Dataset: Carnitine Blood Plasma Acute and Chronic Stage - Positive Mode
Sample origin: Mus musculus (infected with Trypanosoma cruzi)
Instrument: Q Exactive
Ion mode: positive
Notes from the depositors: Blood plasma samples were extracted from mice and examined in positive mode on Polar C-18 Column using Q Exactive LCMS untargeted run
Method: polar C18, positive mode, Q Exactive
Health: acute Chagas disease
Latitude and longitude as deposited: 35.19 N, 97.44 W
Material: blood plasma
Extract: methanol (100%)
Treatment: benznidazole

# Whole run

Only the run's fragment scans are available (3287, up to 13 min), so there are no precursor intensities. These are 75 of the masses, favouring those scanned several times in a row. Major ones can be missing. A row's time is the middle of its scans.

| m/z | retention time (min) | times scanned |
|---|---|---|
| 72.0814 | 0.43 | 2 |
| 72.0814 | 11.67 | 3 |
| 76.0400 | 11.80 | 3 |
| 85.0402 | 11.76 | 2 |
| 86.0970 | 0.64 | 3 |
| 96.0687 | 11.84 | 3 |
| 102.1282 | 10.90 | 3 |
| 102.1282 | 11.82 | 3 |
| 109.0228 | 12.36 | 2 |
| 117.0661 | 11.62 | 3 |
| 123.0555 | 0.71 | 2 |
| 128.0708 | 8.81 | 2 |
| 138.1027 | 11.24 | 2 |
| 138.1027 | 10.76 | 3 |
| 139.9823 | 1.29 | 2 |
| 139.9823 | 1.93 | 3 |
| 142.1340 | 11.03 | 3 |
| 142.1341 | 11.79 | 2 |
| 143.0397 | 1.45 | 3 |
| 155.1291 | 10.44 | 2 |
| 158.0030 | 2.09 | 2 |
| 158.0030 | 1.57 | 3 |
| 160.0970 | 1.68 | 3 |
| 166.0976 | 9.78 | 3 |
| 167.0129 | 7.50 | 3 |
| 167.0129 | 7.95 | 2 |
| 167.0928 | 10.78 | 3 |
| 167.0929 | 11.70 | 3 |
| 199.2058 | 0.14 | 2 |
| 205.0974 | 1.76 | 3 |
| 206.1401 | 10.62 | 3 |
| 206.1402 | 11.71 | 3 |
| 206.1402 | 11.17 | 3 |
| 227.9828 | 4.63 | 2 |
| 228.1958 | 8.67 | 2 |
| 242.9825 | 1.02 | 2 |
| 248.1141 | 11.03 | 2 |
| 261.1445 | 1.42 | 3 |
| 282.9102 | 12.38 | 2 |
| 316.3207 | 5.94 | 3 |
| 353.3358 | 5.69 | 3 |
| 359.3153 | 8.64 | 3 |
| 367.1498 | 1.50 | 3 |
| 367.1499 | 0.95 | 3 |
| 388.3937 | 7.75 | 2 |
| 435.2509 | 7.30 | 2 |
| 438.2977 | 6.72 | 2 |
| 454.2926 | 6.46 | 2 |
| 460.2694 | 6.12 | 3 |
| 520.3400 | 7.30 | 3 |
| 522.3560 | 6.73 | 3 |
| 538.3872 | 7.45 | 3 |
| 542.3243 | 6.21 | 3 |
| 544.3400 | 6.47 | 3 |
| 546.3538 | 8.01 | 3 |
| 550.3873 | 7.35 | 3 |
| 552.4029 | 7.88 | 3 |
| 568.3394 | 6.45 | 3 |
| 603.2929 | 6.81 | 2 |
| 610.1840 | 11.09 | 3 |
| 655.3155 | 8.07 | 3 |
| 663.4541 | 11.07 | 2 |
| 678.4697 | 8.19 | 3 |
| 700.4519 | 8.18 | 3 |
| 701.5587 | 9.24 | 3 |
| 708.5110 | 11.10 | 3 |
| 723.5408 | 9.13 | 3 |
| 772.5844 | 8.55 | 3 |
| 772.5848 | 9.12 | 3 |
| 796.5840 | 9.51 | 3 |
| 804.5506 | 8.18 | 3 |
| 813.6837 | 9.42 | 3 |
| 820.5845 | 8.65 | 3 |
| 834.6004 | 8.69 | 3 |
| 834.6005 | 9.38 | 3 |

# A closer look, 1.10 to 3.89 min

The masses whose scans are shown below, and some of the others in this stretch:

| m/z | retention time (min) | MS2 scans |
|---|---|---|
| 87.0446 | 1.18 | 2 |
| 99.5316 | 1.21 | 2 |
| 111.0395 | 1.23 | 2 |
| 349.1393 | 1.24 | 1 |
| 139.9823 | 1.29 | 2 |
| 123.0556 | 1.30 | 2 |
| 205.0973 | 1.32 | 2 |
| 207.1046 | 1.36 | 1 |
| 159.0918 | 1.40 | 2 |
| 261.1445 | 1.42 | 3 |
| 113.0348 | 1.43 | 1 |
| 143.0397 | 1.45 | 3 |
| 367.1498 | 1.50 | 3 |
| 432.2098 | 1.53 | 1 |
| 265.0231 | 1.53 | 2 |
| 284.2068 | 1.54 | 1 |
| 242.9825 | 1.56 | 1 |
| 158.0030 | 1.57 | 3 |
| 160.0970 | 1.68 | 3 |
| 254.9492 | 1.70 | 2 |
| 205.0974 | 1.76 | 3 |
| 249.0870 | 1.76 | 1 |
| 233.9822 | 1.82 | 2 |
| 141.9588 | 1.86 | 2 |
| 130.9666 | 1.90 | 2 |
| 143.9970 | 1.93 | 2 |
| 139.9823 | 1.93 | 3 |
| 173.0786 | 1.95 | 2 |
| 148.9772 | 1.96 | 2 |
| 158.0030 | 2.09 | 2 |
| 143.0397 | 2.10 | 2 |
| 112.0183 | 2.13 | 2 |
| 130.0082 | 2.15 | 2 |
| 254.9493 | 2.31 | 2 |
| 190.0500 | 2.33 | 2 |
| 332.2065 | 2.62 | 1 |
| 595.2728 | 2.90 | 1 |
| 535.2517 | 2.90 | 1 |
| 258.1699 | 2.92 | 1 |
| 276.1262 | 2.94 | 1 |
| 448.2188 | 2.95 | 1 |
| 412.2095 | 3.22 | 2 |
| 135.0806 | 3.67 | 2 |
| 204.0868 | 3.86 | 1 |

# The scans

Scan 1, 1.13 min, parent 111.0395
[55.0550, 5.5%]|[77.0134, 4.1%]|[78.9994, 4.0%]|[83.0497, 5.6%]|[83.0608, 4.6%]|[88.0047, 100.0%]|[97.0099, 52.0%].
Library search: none. No confident formula.

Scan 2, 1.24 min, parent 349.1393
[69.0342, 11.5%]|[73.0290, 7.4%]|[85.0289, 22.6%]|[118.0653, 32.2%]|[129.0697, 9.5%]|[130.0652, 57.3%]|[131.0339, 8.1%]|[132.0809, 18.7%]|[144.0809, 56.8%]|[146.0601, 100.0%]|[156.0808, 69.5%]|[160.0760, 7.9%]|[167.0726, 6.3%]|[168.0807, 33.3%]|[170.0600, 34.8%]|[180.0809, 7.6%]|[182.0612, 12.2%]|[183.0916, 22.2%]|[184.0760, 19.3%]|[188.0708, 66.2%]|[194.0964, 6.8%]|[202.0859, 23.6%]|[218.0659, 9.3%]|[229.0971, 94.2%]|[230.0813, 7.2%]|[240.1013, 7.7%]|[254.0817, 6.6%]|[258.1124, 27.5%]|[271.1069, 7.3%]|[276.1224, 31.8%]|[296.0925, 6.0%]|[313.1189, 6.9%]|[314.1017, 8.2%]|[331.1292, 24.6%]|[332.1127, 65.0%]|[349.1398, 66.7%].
Ion C17H21N2O6+, likely [M+H]+ of C17H20N2O6; structure open. Confidence 0.83.
Fragment ions:
- 69.0342 C4H5O+
- 73.0290 C3H5O2+
- 85.0289 C4H5O2+
- 118.0653 C8H8N+
- 129.0697 C10H9+
- 130.0652 C9H8N+
- 131.0339 C5H7O4+
- 132.0809 C9H10N+
- 144.0809 C10H10N+
- 146.0601 C9H8NO+
- 156.0808 C11H10N+
- 160.0760 C10H10NO+
- 168.0807 C12H10N+
- 170.0600 C11H8NO+
- 180.0809 C13H10N+
- 182.0612 C12H8NO+
- 183.0916 C12H11N2+
- 184.0760 C12H10NO+
- 188.0708 C11H10NO2+
- 194.0964 C14H12N+
- 202.0859 C12H12NO2+
- 218.0659 C8H12NO6+
- 229.0971 C13H13N2O2+
- 230.0813 C13H12NO3+
- 254.0817 C15H12NO3+
- 258.1124 C15H16NO3+ (C2H5NO3 lost)
- 296.0925 C17H14NO4+ (2 H2O + NH3 lost)
- 313.1189 C17H17N2O4+ (2 H2O lost)
- 331.1292 C17H19N2O5+ (H2O lost)
- 332.1127 C17H18NO6+ (NH3 lost)
- 349.1398 precursor

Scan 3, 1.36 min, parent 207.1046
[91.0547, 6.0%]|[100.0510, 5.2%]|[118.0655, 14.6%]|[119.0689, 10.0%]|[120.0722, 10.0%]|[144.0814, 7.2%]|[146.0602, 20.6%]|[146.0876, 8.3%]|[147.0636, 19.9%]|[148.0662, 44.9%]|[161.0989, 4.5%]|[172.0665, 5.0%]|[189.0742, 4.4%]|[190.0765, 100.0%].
Tentative composition C11H13N2O2+. What was isolated is the M+2 isotope of that ion.

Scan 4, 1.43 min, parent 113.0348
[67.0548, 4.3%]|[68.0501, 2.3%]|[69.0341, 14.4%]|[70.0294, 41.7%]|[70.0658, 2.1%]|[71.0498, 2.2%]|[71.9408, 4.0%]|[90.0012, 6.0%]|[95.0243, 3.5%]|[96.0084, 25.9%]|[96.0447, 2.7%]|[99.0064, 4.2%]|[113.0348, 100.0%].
Likely Uracil, O=c1cc[nH]c(=O)[nH]1 (C4H4N2O2, [M+H]+). Confidence 0.79.
Fragment ions:
- 70.0294 C3H4NO+ (HNCO lost)
- 95.0243 C4H3N2O+ (H2O lost)
- 96.0084 C4H2NO2+ (NH3 lost)
- 113.0348 precursor
Ranked candidates for C4H4N2O2 [M+H]+:
- Uracil, O=c1cc[nH]c(=O)[nH]1 0.79
- none of these 0.21

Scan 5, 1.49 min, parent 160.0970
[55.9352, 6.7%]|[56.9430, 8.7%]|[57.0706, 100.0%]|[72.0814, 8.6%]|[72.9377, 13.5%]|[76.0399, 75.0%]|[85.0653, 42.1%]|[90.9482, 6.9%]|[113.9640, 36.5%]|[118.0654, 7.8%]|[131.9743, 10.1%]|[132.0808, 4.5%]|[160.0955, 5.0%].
Ion C7H14NO3+, likely [M+H]+ of C7H13NO3; structure open. Confidence 1.00.
Fragment ions:
- 57.0706 C4H9+
- 72.0814 C4H10N+ (C3H4O3 lost)
- 76.0399 C2H6NO2+ (C5H8O lost)
- 85.0653 C5H9O+ (C2H5NO2 lost)
- 160.0955 precursor
Ranked candidates for C7H13NO3 [M+H]+:
- Gly-C5:0, CCCCC(=O)NCC(=O)O 0.31
- Isovalerylglycine, CC(C)CC(=O)NCC(=O)O 0.15
- 2-methylbutyrylglycine, CCC(C)C(=O)NCC(=O)O 0.05
- none of these 0.49

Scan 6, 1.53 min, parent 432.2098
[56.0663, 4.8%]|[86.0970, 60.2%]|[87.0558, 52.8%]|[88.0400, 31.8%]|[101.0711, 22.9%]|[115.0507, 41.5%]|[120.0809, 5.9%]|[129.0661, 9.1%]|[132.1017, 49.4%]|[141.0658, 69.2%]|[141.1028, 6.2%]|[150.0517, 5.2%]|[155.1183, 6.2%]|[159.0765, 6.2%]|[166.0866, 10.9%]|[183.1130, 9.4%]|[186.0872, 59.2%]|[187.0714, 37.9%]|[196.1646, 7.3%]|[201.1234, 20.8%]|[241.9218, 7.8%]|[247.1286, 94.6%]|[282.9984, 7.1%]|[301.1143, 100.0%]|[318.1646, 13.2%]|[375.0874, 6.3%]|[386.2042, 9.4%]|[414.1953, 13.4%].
Ion C17H30N5O8+, likely [M+H]+ of C17H29N5O8; structure open. Confidence 0.99.
Fragment ions:
- 86.0970 C5H12N+
- 87.0558 C3H7N2O+
- 88.0400 C3H6NO2+
- 101.0711 C4H9N2O+
- 115.0507 C4H7N2O2+
- 120.0809 C8H10N+
- 129.0661 C5H9N2O2+
- 132.1017 C6H14NO2+
- 141.0658 C6H9N2O2+
- 141.1028 C7H13N2O+
- 150.0517 C3H8N3O4+
- 155.1183 C8H15N2O+
- 159.0765 C6H11N2O3+
- 166.0866 C9H12NO2+
- 183.1130 C9H15N2O2+
- 186.0872 C7H12N3O3+
- 187.0714 C7H11N2O4+
- 201.1234 C9H17N2O3+
- 301.1143 C11H17N4O6+
- 386.2042 C16H28N5O6+ (CH2O2 lost)

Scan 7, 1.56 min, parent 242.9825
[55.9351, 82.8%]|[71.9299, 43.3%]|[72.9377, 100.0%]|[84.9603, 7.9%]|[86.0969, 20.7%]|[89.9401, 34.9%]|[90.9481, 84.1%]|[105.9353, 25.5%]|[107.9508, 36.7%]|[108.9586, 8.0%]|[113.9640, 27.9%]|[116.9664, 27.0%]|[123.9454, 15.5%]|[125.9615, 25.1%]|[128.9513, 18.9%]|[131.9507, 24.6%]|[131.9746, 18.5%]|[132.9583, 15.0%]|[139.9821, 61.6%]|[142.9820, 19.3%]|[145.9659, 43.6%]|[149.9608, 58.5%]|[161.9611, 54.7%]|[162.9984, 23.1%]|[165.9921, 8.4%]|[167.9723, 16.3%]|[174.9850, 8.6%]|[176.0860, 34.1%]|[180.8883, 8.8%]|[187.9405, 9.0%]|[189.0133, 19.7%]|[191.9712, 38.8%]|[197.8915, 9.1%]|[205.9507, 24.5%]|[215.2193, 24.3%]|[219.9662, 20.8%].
Likely inorganic or metal-containing ion. Confidence 0.80.

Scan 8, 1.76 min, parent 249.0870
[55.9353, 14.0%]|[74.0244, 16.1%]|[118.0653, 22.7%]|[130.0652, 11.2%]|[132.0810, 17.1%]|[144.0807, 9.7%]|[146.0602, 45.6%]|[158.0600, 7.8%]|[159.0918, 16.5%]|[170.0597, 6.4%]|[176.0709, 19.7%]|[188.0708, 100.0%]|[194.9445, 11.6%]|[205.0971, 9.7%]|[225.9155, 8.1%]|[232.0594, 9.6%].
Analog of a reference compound (NC(=O)NC(Cc1c[nH]c2ccccc12)C(=O)O); mass difference +0.9840, +O -HN. Formula C12H12N2O4, [M+H]+. Treat the relationship as a lead only.
Fragment ions:
- 74.0244 C2H4NO2+
- 118.0653 C8H8N+
- 130.0652 C9H8N+
- 132.0810 C9H10N+
- 144.0807 C10H10N+
- 146.0602 C9H8NO+
- 158.0600 C10H8NO+ (C2H5NO3 lost)
- 159.0918 C10H11N2+ (C2H2O4 lost)
- 170.0597 C11H8NO+ (CH5NO3 lost)
- 188.0708 C11H10NO2+ (CH3NO2 lost)
- 205.0971 C11H13N2O2+ (CO2 lost)

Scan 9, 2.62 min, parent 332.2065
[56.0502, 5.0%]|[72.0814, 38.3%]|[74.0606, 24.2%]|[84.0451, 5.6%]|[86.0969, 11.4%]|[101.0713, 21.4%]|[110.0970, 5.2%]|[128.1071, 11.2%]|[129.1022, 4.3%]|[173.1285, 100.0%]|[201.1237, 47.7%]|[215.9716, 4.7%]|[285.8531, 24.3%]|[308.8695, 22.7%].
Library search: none. No confident formula. Low-mass fragments fit 110.0970 C7H12N+, 101.0713 C4H9N2O+, 86.0969 C5H12N+, 84.0451 C4H6NO+, 74.0606 C3H8NO+, 72.0814 C4H10N+, 56.0502 C3H6N+.

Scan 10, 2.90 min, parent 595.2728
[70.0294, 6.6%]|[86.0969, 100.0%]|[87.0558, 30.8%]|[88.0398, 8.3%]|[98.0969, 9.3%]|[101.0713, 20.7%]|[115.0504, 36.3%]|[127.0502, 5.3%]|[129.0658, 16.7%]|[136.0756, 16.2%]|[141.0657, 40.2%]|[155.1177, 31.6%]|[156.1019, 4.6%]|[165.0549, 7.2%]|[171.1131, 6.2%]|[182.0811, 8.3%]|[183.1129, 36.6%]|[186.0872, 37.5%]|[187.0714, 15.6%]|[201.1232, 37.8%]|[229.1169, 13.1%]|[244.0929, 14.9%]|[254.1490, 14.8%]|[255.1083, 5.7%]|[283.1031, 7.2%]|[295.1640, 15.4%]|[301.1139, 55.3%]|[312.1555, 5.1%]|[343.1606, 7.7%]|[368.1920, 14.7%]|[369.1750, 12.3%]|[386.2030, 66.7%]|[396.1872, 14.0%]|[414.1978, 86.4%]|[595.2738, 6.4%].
Ion C26H39N6O10+, likely [M+H]+ of C26H38N6O10; structure open. Confidence 0.94.
Fragment ions:
- 70.0294 C3H4NO+
- 86.0969 C5H12N+
- 87.0558 C3H7N2O+
- 88.0398 C3H6NO2+
- 98.0969 C6H12N+
- 101.0713 C4H9N2O+
- 115.0504 C4H7N2O2+
- 127.0502 C5H7N2O2+
- 129.0658 C5H9N2O2+
- 136.0756 C8H10NO+
- 141.0657 C6H9N2O2+
- 155.1177 C8H15N2O+
- 156.1019 C8H14NO2+
- 165.0549 C9H9O3+
- 171.1131 C8H15N2O2+
- 182.0811 C9H12NO3+
- 183.1129 C9H15N2O2+
- 186.0872 C7H12N3O3+
- 187.0714 C7H11N2O4+
- 201.1232 C9H17N2O3+
- 229.1169 C8H15N5O3+•
- 244.0929 C9H14N3O5+
- 255.1083 C9H19O8+
- 283.1031 C10H19O9+
- 312.1555 C14H22N3O5+
- 343.1606 C13H27O10+
- 368.1920 C15H30NO9+
- 595.2738 precursor

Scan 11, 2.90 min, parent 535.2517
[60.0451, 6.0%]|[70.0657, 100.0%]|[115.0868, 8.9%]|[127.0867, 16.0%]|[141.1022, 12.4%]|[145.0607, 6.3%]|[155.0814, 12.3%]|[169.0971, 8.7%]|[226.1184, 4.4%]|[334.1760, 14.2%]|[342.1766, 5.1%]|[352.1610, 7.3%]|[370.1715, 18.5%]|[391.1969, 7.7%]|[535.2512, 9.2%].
Ion C24H35N6O8+, likely [M+H]+ of C24H34N6O8; structure open. Confidence 0.91.
Fragment ions:
- 60.0451 C2H6NO+
- 70.0657 C4H8N+
- 115.0868 C5H11N2O+
- 127.0867 C6H11N2O+
- 141.1022 C7H13N2O+
- 145.0607 C5H9N2O3+
- 155.0814 C7H11N2O2+
- 169.0971 C8H13N2O2+
- 226.1184 C10H16N3O3+
- 535.2512 precursor
Ranked candidates for C24H34N6O8 [M+H]+:
- CC(NC(=O)C1CCCN1C(=O)CNC(=O)CNC(=O)C(N)CO)C(=O)NC(Cc1ccccc1)C(=O)O (in silico) 0.15
- none of these 0.85

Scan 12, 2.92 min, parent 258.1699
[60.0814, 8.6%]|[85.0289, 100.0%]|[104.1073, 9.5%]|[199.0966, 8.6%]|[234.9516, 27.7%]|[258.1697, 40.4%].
CAR 6:1, C13H23NO4, [M+H]+; acylcarnitine by its class-specific fragments.
Fragment ions:
- 60.0814 C3H10N+
- 85.0289 C4H5O2+
- 104.1073 C5H14NO+
- 199.0966 C10H15O4+ (C3H9N lost)
- 258.1697 precursor

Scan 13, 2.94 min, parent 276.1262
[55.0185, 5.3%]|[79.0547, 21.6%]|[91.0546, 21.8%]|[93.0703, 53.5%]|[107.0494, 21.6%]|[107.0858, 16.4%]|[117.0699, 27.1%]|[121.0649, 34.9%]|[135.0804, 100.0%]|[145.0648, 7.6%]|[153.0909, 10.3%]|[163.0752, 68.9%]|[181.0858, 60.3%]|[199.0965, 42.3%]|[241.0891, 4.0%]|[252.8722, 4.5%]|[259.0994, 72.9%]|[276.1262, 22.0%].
Ion C12H22NO4S+, likely [M+NH4]+ of C12H18O4S; structure open. Confidence 0.93.
Fragment ions:
- 55.0185 C3H3O+
- 79.0547 C6H7+
- 91.0546 C7H7+
- 93.0703 C7H9+
- 107.0494 C7H7O+
- 107.0858 C8H11+
- 117.0699 C9H9+
- 121.0649 C8H9O+
- 135.0804 C9H11O+
- 145.0648 C10H9O+
- 153.0909 C9H13O2+
- 163.0752 C10H11O2+
- 181.0858 C10H13O3+
- 199.0965 C10H15O4+ (C2H7NS lost)
- 241.0891 C12H17O3S+ (H2O + NH3 lost)
- 276.1262 precursor

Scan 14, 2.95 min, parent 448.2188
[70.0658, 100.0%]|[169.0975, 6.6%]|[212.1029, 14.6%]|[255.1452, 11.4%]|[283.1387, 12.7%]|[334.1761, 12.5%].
Ion C21H30N5O6+, likely [M+H]+ of C21H29N5O6; structure open. Confidence 1.00.
Fragment ions:
- 70.0658 C4H8N+
- 169.0975 C8H13N2O2+
- 212.1029 C9H14N3O3+
- 255.1452 C11H19N4O3+
- 334.1761 C17H24N3O4+
Ranked candidates for C21H29N5O6 [M+H]+:
- CC(NC(=O)C1CCCN1C(=O)CNC(=O)CN)C(=O)NC(Cc1ccccc1)C(=O)O (in silico) 0.18
- none of these 0.82

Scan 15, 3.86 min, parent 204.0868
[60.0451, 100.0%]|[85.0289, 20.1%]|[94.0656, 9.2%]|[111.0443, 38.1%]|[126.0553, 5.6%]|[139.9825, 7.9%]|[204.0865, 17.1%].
Tentative composition C8H14NO5+. Confidence 0.71.
Fragment ions:
- 60.0451 C2H6NO+
- 85.0289 C4H5O2+
- 94.0656 C6H8N+
- 111.0443 C6H7O2+ (C2H7NO3 lost)
- 126.0553 C6H8NO2+ (C2H6O3 lost)
- 204.0865 precursor

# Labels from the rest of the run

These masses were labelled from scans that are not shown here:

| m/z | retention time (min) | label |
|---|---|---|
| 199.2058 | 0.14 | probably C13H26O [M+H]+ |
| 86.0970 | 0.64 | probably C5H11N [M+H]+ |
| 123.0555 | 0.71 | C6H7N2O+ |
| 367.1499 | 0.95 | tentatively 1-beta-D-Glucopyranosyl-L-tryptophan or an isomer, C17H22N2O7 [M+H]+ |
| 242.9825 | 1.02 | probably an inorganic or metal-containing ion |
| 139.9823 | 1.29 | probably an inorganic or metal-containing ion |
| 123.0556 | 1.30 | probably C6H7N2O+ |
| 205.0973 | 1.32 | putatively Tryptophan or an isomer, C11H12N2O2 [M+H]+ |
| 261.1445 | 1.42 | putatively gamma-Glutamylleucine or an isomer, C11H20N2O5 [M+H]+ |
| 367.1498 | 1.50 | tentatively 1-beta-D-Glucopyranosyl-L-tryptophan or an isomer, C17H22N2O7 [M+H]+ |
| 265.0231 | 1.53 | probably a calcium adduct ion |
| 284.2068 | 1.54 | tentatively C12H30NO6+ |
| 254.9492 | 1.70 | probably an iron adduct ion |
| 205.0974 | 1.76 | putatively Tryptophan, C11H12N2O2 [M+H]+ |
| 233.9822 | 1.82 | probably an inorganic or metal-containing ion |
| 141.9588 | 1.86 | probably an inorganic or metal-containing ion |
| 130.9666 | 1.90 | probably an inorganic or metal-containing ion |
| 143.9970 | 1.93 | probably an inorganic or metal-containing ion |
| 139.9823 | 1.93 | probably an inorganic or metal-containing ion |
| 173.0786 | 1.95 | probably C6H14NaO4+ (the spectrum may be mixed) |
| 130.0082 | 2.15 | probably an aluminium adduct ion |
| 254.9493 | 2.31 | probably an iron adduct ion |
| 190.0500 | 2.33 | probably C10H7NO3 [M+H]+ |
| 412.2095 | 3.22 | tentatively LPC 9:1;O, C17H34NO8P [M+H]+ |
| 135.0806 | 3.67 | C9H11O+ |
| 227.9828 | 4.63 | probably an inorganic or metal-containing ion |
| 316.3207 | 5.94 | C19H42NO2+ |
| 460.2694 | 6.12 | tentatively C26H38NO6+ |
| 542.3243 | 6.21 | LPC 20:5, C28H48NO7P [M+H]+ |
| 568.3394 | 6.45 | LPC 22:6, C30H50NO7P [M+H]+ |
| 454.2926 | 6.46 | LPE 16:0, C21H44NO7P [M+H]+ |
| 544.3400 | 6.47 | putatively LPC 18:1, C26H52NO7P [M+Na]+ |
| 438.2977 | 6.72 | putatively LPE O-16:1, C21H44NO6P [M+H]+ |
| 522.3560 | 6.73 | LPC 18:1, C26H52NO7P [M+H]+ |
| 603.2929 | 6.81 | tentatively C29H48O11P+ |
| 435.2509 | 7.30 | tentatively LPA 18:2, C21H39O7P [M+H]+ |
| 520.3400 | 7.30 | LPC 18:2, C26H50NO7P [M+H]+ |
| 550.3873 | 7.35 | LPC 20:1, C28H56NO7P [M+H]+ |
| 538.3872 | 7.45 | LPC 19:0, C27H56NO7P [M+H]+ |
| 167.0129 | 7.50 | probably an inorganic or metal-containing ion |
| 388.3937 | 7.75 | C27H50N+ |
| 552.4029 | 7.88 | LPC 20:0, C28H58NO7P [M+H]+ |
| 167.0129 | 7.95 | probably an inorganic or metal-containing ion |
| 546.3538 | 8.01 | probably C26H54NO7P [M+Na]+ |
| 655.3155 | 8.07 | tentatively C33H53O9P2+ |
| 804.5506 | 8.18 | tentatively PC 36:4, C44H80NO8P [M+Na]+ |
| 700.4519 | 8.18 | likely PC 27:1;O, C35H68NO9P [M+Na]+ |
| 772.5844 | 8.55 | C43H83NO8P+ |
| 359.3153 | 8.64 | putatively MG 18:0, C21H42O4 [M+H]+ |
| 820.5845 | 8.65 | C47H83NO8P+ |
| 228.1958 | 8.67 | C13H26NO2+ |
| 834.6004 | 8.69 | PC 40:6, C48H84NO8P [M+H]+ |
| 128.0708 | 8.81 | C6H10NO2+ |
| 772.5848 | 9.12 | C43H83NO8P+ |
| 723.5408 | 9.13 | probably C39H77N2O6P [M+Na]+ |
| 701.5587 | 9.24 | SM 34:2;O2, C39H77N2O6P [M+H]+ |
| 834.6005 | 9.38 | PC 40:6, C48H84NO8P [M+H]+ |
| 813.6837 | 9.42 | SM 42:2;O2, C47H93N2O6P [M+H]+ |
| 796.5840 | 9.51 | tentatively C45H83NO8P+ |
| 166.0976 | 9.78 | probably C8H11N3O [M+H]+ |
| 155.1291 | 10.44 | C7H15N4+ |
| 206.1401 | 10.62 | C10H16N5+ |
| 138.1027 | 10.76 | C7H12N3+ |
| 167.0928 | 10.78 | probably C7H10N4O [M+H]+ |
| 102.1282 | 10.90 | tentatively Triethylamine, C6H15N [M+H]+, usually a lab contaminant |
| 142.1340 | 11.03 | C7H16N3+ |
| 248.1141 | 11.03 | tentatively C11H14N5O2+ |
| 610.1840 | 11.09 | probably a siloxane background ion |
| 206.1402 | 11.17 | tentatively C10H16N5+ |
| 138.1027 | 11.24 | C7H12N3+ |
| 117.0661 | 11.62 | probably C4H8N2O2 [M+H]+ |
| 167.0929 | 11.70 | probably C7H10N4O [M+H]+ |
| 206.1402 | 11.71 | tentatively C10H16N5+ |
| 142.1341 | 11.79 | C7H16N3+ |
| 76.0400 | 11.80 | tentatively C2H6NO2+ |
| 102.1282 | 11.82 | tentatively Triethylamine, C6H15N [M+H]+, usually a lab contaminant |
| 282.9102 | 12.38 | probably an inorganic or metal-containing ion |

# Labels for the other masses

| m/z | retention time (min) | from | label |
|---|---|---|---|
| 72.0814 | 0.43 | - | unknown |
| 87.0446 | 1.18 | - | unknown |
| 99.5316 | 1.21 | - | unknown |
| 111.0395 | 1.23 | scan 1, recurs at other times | unknown (perhaps background, or a peak's tail) |
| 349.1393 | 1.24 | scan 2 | probably C17H20N2O6 [M+H]+ |
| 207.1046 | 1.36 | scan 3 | perhaps an isotope peak of C11H13N2O2+ |
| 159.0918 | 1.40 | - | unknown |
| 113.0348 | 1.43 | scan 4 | likely Uracil, C4H4N2O2 [M+H]+ |
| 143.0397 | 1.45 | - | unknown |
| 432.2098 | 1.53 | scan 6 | probably C17H29N5O8 [M+H]+ |
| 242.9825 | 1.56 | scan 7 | probably an inorganic or metal-containing ion |
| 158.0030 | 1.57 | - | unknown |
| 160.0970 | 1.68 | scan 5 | probably C7H13NO3 [M+H]+ |
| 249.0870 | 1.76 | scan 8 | probably C12H12N2O4 [M+H]+ |
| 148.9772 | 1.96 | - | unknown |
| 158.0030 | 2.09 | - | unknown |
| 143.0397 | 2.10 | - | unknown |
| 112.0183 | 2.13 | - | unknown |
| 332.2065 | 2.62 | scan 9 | unknown |
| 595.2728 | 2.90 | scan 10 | probably C26H38N6O10 [M+H]+ |
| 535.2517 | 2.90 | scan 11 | probably C24H34N6O8 [M+H]+ |
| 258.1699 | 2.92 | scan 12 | CAR 6:1, C13H23NO4 [M+H]+ |
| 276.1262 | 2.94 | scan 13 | probably C12H18O4S [M+NH4]+ |
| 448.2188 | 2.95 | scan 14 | probably C21H29N5O6 [M+H]+ |
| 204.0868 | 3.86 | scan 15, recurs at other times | tentatively C8H14NO5+ (perhaps background, or a peak's tail) |
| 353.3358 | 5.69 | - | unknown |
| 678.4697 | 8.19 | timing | probably [M+H]+ of the molecule that gives 700.4519 (likely PC 27:1;O) |
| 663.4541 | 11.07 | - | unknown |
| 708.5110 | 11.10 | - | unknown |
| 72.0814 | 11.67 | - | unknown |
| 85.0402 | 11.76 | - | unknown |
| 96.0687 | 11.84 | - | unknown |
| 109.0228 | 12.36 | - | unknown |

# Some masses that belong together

- At 8.18 min, 2 masses probably come from one molecule, likely PC 27:1;O (C35H68NO9P): 700.4519 [M+Na]+ and 678.4697 [M+H]+.